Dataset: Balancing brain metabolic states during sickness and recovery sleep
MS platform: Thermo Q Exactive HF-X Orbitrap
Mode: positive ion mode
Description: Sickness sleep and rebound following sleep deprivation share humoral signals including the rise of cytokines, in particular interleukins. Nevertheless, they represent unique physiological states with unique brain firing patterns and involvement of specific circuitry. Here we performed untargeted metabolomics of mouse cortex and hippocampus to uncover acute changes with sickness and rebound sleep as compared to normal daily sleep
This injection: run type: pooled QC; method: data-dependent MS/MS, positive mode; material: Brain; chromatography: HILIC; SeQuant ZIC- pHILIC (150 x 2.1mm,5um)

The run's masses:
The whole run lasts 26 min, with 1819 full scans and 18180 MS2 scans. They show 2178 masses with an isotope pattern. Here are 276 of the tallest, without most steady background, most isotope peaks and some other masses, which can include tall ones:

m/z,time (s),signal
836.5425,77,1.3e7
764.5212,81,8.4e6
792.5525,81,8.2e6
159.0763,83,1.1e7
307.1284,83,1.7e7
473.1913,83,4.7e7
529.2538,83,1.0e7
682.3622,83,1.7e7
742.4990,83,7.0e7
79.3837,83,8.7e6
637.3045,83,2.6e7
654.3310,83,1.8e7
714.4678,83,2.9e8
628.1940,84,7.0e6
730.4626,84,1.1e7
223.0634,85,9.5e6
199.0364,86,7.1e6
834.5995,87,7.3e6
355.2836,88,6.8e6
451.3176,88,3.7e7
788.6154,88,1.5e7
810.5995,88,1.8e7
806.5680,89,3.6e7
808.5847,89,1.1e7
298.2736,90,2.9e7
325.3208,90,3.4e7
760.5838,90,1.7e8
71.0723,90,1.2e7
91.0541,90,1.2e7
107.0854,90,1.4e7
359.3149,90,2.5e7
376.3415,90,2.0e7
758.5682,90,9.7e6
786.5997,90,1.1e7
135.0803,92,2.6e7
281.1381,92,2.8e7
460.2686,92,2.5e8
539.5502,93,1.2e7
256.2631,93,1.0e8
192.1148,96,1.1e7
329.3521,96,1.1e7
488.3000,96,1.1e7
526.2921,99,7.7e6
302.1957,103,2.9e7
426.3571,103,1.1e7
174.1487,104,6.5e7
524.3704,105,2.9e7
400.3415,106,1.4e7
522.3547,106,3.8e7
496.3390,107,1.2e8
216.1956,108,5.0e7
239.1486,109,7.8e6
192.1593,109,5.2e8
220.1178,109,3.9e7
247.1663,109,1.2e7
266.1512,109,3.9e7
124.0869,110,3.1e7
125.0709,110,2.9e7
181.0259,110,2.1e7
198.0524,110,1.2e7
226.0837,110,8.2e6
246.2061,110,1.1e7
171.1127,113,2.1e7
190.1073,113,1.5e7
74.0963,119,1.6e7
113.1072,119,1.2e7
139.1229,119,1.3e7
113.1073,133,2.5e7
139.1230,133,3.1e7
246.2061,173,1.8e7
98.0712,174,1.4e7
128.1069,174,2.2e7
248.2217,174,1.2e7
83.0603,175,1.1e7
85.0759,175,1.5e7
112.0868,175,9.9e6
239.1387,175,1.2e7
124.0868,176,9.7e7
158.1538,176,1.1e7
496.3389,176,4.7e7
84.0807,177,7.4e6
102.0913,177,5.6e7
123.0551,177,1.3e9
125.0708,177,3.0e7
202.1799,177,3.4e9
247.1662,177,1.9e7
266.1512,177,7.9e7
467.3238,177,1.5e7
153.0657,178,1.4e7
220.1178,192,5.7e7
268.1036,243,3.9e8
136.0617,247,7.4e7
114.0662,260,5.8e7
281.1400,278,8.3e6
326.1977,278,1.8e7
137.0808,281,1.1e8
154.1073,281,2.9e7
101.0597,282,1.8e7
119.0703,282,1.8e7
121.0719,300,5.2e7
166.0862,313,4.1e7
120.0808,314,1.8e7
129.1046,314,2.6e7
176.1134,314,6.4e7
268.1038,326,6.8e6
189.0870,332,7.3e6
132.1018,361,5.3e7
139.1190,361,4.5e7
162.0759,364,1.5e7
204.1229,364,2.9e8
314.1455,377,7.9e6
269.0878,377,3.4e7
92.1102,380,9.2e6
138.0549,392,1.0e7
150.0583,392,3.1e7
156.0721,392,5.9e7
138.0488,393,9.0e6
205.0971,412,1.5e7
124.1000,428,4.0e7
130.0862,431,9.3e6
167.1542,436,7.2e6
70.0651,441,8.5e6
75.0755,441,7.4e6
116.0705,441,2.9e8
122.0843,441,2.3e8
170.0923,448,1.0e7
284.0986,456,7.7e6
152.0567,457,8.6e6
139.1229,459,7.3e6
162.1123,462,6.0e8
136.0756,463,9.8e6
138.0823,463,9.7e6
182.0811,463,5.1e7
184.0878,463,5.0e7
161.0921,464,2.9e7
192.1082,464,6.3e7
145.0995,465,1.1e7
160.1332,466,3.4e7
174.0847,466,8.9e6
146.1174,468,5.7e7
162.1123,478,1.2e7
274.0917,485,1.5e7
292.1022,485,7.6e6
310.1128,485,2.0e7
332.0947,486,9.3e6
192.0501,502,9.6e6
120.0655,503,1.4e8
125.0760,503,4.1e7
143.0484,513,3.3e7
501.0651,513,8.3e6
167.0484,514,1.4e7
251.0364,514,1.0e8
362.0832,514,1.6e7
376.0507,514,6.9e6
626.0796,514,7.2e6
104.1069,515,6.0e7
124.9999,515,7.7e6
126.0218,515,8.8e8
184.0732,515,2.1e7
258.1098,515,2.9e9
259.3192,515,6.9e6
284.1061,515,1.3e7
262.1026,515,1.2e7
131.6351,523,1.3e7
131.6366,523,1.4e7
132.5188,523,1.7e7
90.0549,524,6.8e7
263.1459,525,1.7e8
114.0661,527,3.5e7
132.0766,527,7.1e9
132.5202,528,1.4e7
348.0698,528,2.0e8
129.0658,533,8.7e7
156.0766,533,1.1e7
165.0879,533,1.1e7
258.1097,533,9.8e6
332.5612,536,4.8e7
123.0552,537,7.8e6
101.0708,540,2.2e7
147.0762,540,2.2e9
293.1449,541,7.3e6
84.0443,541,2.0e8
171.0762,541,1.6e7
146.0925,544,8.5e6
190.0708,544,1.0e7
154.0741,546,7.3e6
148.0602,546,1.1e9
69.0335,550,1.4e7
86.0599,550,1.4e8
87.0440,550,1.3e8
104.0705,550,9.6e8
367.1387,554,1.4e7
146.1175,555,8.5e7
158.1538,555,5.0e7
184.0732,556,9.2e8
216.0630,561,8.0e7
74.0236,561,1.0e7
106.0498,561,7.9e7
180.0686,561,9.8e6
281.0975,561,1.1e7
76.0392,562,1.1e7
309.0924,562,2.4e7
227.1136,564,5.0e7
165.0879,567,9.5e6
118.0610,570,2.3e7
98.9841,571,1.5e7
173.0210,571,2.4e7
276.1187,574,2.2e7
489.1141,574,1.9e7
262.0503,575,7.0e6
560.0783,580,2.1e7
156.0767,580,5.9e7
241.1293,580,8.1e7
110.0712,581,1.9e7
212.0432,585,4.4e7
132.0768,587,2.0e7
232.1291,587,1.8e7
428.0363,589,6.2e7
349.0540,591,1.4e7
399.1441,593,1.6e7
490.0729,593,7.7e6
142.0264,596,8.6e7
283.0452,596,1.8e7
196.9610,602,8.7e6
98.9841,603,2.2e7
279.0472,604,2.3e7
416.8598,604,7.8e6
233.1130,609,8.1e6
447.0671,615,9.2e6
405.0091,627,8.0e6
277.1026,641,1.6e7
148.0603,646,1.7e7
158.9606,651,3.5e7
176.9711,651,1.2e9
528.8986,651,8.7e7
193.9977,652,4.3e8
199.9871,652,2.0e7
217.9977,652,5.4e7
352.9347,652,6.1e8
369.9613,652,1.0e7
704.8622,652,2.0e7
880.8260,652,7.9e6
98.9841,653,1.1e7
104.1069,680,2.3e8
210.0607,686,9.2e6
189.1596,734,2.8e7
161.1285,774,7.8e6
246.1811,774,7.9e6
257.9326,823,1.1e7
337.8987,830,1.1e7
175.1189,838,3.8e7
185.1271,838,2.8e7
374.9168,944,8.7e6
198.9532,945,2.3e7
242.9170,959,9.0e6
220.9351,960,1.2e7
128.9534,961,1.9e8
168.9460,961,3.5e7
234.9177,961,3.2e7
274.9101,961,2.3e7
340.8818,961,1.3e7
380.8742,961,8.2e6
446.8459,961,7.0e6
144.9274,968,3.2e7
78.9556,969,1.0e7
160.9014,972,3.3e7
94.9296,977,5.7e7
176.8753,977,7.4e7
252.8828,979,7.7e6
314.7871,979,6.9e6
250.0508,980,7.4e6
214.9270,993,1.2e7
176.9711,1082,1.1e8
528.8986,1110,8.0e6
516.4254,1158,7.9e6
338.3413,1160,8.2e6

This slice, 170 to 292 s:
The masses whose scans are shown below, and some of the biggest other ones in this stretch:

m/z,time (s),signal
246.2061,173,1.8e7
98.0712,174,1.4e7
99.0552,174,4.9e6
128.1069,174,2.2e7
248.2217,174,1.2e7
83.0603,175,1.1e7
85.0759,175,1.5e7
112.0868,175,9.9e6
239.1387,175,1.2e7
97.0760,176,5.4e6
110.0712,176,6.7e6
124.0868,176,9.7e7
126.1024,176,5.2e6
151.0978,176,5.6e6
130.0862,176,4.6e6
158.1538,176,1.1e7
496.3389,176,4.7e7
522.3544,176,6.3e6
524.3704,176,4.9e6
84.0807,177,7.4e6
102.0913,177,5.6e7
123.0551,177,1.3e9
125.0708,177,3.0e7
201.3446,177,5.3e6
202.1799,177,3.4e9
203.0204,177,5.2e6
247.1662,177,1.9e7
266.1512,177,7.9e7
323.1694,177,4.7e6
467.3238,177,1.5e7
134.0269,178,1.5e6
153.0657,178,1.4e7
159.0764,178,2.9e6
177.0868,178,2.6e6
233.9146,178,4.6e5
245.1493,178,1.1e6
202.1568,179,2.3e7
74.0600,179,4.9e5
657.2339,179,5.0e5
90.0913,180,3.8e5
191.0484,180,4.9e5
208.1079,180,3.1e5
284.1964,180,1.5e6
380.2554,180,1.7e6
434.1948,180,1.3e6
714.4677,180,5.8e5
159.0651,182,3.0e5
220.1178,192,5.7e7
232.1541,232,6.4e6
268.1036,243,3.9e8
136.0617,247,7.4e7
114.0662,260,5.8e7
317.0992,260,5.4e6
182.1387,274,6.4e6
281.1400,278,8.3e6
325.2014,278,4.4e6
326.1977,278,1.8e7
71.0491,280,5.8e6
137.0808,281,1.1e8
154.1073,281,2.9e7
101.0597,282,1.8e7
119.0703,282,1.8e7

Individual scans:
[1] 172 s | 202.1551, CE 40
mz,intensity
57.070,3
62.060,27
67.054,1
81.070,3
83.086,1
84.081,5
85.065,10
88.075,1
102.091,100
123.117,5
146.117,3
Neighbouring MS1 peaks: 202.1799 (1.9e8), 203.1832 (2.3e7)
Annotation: Ion formula probably C9H20N3O2+. The spectrum may be mixed.
Fragment ions:
  102.091: C5H12NO+
  85.065: C5H9O+
  84.081: C5H10N+
  62.060: C2H8NO+

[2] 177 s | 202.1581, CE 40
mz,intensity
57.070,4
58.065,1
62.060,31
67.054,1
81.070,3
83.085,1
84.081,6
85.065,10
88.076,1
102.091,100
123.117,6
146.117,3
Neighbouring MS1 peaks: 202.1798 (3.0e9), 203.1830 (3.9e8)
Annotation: Low-mass fragments fit 123.117 C9H15+, 84.081 C5H10N+. The spectrum may be mixed.

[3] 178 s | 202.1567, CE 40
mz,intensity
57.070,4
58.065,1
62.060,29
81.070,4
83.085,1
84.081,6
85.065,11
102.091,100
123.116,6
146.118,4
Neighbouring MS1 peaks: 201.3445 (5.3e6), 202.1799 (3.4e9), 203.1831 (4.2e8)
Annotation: Low-mass fragments fit 123.116 C9H15+, 102.091 C5H12NO+, 85.065 C5H9O+, 84.081 C5H10N+, 62.060 C2H8NO+. The spectrum may be mixed.

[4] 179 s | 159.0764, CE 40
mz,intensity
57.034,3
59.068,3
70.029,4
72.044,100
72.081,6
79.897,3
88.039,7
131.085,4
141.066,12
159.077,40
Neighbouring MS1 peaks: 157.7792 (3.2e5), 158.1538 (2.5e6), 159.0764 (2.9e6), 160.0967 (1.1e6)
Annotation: The ion is C6H11N2O3+.
Fragment ions:
  159.077: C6H11N2O3+ (precursor)
  141.066: C6H9N2O2+
  88.039: C3H6NO2+
  72.081: C4H10N+
  72.044: C3H6NO+

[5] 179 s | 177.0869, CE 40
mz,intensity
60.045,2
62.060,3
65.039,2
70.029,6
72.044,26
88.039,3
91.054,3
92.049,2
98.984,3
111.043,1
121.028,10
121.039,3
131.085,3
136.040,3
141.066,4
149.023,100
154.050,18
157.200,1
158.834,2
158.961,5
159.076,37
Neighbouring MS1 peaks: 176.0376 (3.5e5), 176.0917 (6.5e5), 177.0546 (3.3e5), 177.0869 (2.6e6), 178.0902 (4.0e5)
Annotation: The ion is C6H13N2O4+. Much of the strong signal is not assigned to this ion.

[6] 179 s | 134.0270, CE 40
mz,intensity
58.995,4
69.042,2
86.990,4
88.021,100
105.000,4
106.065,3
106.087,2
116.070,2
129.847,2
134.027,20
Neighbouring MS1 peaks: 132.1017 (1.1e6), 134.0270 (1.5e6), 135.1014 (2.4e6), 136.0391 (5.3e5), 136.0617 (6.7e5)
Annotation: Likely Thiazolidine-4-carboxylic acid, O=C(O)C1CSCN1 (C4H7NO2S, [M+H]+). Class: Carboxylic acids and derivatives.
Ranked candidates for C4H7NO2S [M+H]+:
  Thiazolidine-4-carboxylic acid, O=C(O)C1CSCN1 0.85
  not listed 0.15
Fragment ions:
  134.027: C4H8NO2S+ (precursor)
  88.021: C3H6NS+
  58.995: C2H3S+

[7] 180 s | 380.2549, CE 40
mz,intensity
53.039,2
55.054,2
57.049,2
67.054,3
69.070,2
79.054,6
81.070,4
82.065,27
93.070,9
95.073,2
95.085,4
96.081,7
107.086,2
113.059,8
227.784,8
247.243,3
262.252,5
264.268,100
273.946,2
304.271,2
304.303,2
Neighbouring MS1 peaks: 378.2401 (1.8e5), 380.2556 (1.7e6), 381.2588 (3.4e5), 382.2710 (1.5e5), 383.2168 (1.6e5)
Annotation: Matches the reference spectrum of SPBP 18:1;O2: C18H38NO5P, ion [M+H]+. Belongs to sphingoid base phosphate.
Fragment ions:
  107.086: C8H11+
  96.081: C6H10N+
  95.085: C7H11+
  93.070: C7H9+
  82.065: C5H8N+
  81.070: C6H9+
  79.054: C6H7+
  67.054: C5H7+

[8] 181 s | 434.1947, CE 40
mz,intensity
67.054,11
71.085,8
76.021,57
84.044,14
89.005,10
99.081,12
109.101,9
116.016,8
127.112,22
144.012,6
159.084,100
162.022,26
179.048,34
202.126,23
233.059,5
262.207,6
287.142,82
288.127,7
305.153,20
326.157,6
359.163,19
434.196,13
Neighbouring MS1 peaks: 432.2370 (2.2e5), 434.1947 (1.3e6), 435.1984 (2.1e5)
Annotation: Ion C18H32N3O7S+, likely [M+H]+ of C18H31N3O7S; structure open. Class: Carboxylic acids and derivatives.
Ranked candidates for C18H31N3O7S [M+H]+:
  CCCCCC(=O)CCSCC(NC(=O)CCC(N)C(=O)O)C(=O)NCC(=O)O (in silico) 0.21
  not listed 0.79
Fragment ions:
  434.196: C18H32N3O7S+ (precursor)
  359.163: C16H27N2O5S+
  305.153: C13H25N2O4S+
  288.127: C13H22NO4S+
  287.142: C13H23N2O3S+
  202.126: C10H20NOS+
  162.022: C5H8NO3S+
  159.084: C8H15OS+
  144.012: C5H6NO2S+
  127.112: C8H15O+
  116.016: C4H6NOS+
  109.101: C8H13+
  99.081: C6H11O+
  89.005: C3H5OS+
  84.044: C4H6NO+
  76.021: C2H6NS+
  71.085: C5H11+
  67.054: C5H7+

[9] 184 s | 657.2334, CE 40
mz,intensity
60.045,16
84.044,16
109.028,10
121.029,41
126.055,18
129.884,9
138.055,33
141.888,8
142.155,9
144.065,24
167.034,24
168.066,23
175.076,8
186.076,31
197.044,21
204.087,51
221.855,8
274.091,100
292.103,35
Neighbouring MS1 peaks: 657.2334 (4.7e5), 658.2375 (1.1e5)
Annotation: The ion is C25H41N2O18+. Class: Organooxygen compounds.
Fragment ions:
  292.103: C11H18NO8+
  274.091: C11H16NO7+
  204.087: C8H14NO5+
  197.044: C9H9O5+
  186.076: C8H12NO4+
  168.066: C8H10NO3+
  167.034: C8H7O4+
  144.065: C6H10NO3+
  138.055: C7H8NO2+
  126.055: C6H8NO2+
  121.029: C7H5O2+
  109.028: C6H5O2+
  84.044: C4H6NO+
  60.045: C2H6NO+

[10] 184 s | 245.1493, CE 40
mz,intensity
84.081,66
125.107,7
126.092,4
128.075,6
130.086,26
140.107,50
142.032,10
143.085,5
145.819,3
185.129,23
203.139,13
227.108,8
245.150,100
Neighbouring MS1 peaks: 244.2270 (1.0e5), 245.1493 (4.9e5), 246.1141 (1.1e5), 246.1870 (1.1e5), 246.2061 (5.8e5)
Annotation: Ion C11H21N2O4+, likely [M+H]+ of C11H20N2O4; structure open. Class: Carboxylic acids and derivatives.
Fragment ions:
  245.150: C11H21N2O4+ (precursor)
  203.139: C9H19N2O3+
  185.129: C9H17N2O2+
  140.107: C8H14NO+
  130.086: C6H12NO2+
  126.092: C7H12NO+
  125.107: C7H13N2+
  84.081: C5H10N+

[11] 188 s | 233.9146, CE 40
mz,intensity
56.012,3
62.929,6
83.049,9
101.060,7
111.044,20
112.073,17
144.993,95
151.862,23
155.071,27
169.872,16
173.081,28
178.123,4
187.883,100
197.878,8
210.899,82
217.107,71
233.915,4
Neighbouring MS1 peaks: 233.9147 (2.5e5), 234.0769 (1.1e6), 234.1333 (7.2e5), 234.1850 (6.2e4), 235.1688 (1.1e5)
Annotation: No annotation. The spectrum may be mixed.

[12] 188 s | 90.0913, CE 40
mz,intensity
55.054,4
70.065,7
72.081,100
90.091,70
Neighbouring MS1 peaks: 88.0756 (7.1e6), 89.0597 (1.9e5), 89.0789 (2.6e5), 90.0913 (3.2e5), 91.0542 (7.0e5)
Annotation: The ion is C4H12NO+. Class: Organonitrogen compounds. May be an in-source fragment.
Fragment ions:
  90.091: C4H12NO+ (precursor)
  72.081: C4H10N+

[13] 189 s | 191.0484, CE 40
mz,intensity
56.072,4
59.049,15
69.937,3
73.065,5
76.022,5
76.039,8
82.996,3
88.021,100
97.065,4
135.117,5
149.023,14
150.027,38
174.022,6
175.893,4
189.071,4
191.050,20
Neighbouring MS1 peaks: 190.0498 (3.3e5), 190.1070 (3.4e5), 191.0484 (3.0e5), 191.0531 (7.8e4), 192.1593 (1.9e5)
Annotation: Ion C6H11N2O3S+, likely [M+H]+ of C6H10N2O3S; structure open. Class: Carboxylic acids and derivatives.
Ranked candidates for C6H10N2O3S [M+H]+:
  2-[[(4R)-1,3-thiazolidine-4-carbonyl]amino]acetic acid, O=C(O)CNC(=O)C1CSCN1 (in silico) 0.19
  not listed 0.81
Fragment ions:
  191.050: C6H11N2O3S+ (precursor)
  174.022: C6H8NO3S+
  88.021: C3H6NS+
  76.039: C2H6NO2+
  76.022: C2H6NS+
  73.065: C4H9O+
  59.049: C3H7O+

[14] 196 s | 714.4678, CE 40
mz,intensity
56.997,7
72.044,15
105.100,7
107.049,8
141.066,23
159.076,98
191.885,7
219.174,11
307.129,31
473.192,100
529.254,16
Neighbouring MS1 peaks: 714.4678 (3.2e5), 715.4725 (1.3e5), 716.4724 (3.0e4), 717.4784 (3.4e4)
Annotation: Likely Antioxidant 697, CC(C)(C)c1cc(CCC(=O)OCCNC(=O)C(=O)NCCOC(=O)CCc2cc(C(C)(C)C)c(O)c(C(C)(C)C)c2)cc(C(C)(C)C)c1O (C40H60N2O8, [M+NH4]+). Class: Carboxylic acids and derivatives.
Ranked candidates for C40H60N2O8 [M+NH4]+:
  Antioxidant 697, CC(C)(C)c1cc(CCC(=O)OCCNC(=O)C(=O)NCCOC(=O)CCc2cc(C(C)(C)C)c(O)c(C(C)(C)C)c2)cc(C(C)(C)C)c1O 0.87
  not listed 0.13
Fragment ions:
  529.254: C28H37N2O8+
  473.192: C24H29N2O8+
  307.129: C15H19N2O5+
  219.174: C15H23O+
  159.076: C6H11N2O3+
  141.066: C6H9N2O2+
  107.049: C7H7O+ hydroxybenzyl
  72.044: C3H6NO+
  56.997: C2HO2+

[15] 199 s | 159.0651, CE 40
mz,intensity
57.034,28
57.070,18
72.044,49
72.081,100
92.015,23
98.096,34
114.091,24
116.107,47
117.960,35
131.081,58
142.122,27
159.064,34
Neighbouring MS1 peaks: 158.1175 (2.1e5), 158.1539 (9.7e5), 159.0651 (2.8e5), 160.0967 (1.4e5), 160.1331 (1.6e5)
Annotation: Ion formula probably C7H11O4+. May be an in-source fragment. Much of the strong signal is not assigned to this ion. The spectrum may be mixed.

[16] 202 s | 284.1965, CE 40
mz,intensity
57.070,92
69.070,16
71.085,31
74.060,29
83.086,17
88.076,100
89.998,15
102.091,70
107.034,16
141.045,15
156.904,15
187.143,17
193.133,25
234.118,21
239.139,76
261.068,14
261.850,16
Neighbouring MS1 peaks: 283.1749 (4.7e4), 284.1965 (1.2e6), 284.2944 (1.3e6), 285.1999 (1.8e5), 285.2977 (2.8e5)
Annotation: Ion formula probably C14H26N3O3+. The call may need more than this one scan. The spectrum may be mixed.
Fragment ions:
  239.139: C12H19N2O3+
  193.133: C11H17N2O+
  187.143: C9H19N2O2+
  141.045: C9H5N2+
  102.091: C5H12NO+
  88.076: C4H10NO+
  83.086: C6H11+
  74.060: C3H8NO+
  71.085: C5H11+
  69.070: C5H9+
  57.070: C4H9+

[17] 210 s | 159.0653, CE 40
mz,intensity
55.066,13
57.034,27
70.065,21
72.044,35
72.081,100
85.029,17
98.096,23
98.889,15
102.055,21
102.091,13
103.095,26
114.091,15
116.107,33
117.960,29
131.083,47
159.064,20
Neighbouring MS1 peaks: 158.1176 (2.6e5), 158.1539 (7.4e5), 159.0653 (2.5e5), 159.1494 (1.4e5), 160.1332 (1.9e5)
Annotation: Low-mass fragments fit 102.055 C4H8NO2+, 85.029 C4H5O2+, 57.034 C3H5O+. The spectrum may be mixed.

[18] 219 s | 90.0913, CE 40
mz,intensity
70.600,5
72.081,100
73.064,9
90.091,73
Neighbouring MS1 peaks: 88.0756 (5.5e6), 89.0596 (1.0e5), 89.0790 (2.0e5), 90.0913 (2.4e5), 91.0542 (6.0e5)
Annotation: Ion C4H12NO+, likely [M+H]+ of C4H11NO; structure open.
Ranked candidates for C4H11NO [M+H]+:
  Dimethylethanolamine, CN(C)CCO 0.21
  propan-2-yloxymethanamine, CC(C)OCN 0.04
  2-(ethylamino)ethanol, CCNCCO 0.04
  not listed 0.71
Fragment ions:
  90.091: C4H12NO+ (precursor)
  73.064: C4H9O+
  72.081: C4H10N+

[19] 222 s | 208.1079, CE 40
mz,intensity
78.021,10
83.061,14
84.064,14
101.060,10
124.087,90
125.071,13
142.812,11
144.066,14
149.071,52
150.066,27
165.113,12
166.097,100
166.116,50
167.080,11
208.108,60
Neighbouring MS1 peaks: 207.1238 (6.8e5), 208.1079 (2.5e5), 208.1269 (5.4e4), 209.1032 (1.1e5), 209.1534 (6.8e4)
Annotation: The ion is C10H14N3O2+.
Fragment ions:
  208.108: C10H14N3O2+ (precursor)
  166.097: C8H12N3O+
  150.066: C7H8N3O+
  149.071: C8H9N2O+
  125.071: C6H9N2O+
  124.087: C6H10N3+
  101.060: C5H9O2+
  83.061: C4H7N2+
  78.021: C4H2N2+•

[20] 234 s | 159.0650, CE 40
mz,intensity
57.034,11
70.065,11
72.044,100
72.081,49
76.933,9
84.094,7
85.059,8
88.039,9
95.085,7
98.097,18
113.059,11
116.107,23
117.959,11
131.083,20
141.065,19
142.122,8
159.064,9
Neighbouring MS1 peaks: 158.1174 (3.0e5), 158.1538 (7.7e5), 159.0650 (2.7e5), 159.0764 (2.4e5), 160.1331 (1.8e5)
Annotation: Low-mass fragments fit 88.039 C3H6NO2+, 57.034 C3H5O+. The spectrum may be mixed.

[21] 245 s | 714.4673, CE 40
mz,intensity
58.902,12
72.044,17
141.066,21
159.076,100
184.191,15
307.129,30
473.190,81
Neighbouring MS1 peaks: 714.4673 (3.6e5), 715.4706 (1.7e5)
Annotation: Likely Antioxidant 697, CC(C)(C)c1cc(CCC(=O)OCCNC(=O)C(=O)NCCOC(=O)CCc2cc(C(C)(C)C)c(O)c(C(C)(C)C)c2)cc(C(C)(C)C)c1O (C40H60N2O8, [M+NH4]+). Class: Carboxylic acids and derivatives.
Ranked candidates for C40H60N2O8 [M+NH4]+:
  Antioxidant 697, CC(C)(C)c1cc(CCC(=O)OCCNC(=O)C(=O)NCCOC(=O)CCc2cc(C(C)(C)C)c(O)c(C(C)(C)C)c2)cc(C(C)(C)C)c1O 0.85
  not listed 0.15
Fragment ions:
  473.190: C24H29N2O8+
  307.129: C15H19N2O5+
  159.076: C6H11N2O3+
  141.066: C6H9N2O2+
  72.044: C3H6NO+

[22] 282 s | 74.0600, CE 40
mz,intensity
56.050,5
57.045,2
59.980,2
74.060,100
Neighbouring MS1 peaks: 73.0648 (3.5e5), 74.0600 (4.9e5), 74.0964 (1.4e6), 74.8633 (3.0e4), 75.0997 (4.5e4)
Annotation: Ion C3H8NO+, likely [M+H]+ of C3H7NO; structure open. The spectrum may be mixed.
Ranked candidates for C3H7NO [M+H]+:
  Acetone oxime, CC(C)=NO 0.06
  2-aminoprop-2-en-1-ol, C=C(N)CO 0.06
  1-methylaziridin-2-ol, CN1CC1O 0.06
  Oxazolidine, C1COCN1 0.06
  3-aminoprop-2-en-1-ol, NC=CCO 0.05
  not listed 0.71
Fragment ions:
  74.060: C3H8NO+ (precursor)
  56.050: C3H6N+

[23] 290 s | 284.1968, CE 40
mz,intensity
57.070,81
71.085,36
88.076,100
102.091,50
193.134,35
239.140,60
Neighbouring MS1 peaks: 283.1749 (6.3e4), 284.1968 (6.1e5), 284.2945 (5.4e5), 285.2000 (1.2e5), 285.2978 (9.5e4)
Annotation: C14H26N3O3+ fits the precursor's mass; [M+H]+ of C14H25N3O3. Structure not assigned.
Fragment ions:
  239.140: C12H19N2O3+
  193.134: C11H17N2O+
  102.091: C5H12NO+
  88.076: C4H10NO+
  71.085: C5H11+
  57.070: C4H9+

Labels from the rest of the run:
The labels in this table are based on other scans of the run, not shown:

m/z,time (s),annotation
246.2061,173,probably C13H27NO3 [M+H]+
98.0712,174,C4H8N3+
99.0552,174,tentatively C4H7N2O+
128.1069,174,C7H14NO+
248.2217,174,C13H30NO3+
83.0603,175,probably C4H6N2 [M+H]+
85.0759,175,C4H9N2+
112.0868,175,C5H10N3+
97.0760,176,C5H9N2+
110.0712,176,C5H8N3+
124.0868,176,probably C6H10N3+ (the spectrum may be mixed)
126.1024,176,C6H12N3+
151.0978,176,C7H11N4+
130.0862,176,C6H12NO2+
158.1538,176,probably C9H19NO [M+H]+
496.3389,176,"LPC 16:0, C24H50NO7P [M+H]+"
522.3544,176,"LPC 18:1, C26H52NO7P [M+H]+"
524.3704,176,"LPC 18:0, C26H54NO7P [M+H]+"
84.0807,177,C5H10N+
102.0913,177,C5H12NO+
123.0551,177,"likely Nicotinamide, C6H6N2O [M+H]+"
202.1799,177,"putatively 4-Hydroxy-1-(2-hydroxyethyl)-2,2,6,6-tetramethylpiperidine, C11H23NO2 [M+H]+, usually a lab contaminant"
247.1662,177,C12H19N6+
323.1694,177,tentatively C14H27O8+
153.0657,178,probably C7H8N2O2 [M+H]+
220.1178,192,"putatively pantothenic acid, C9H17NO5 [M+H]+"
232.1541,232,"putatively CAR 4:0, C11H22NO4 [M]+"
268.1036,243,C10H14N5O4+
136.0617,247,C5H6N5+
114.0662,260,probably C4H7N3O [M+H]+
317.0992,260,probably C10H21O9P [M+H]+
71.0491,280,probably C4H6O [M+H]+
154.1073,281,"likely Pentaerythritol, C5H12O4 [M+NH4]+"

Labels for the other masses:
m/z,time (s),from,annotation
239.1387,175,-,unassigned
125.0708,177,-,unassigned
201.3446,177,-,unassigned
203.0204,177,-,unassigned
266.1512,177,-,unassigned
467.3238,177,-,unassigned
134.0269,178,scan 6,"likely Thiazolidine-4-carboxylic acid, C4H7NO2S [M+H]+"
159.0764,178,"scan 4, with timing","C6H11N2O3+, probably an in-source fragment of the molecule that gives 177.0868 (C6H13N2O4+)"
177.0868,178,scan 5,probably C6H13N2O4+ (the spectrum may be mixed)
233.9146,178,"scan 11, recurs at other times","unassigned (perhaps background, or a peak's tail)"
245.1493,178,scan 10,probably C11H20N2O4 [M+H]+
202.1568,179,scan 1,tentatively C9H20N3O2+ (the spectrum may be mixed)
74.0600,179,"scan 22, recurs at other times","probably C3H7NO [M+H]+ (the spectrum may be mixed) (perhaps background, or a peak's tail)"
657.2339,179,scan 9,C25H41N2O18+
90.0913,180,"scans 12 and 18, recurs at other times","probably C4H11NO [M+H]+ (perhaps background, or a peak's tail)"
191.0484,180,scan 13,probably C6H10N2O3S [M+H]+
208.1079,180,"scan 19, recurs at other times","C10H14N3O2+ (perhaps background, or a peak's tail)"
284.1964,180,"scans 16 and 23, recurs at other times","probably C14H25N3O3 [M+H]+ (perhaps background, or a peak's tail)"
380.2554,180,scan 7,"putatively SPBP 18:1;O2, C18H38NO5P [M+H]+"
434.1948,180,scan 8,probably C18H31N3O7S [M+H]+
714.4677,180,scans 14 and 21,"likely Antioxidant 697, C40H60N2O8 [M+NH4]+, usually a lab contaminant"
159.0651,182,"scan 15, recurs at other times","tentatively C7H11O4+ (the spectrum may be mixed) (perhaps background, or a peak's tail)"
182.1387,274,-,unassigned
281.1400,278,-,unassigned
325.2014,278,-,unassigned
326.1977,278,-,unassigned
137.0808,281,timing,probably [M+H]+ of the molecule that gives 154.1073 (likely Pentaerythritol)
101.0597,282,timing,probably [M+H-2H2O]+ of the molecule that gives 154.1073 (likely Pentaerythritol)
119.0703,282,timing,probably [M+H-H2O]+ of the molecule that gives 154.1073 (likely Pentaerythritol)

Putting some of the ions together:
- At 281 s, 4 masses probably come from one molecule, likely Pentaerythritol (C5H12O4): 154.1073 [M+NH4]+, 137.0808 [M+H]+, 119.0703 [M+H-H2O]+ and 101.0597 [M+H-2H2O]+.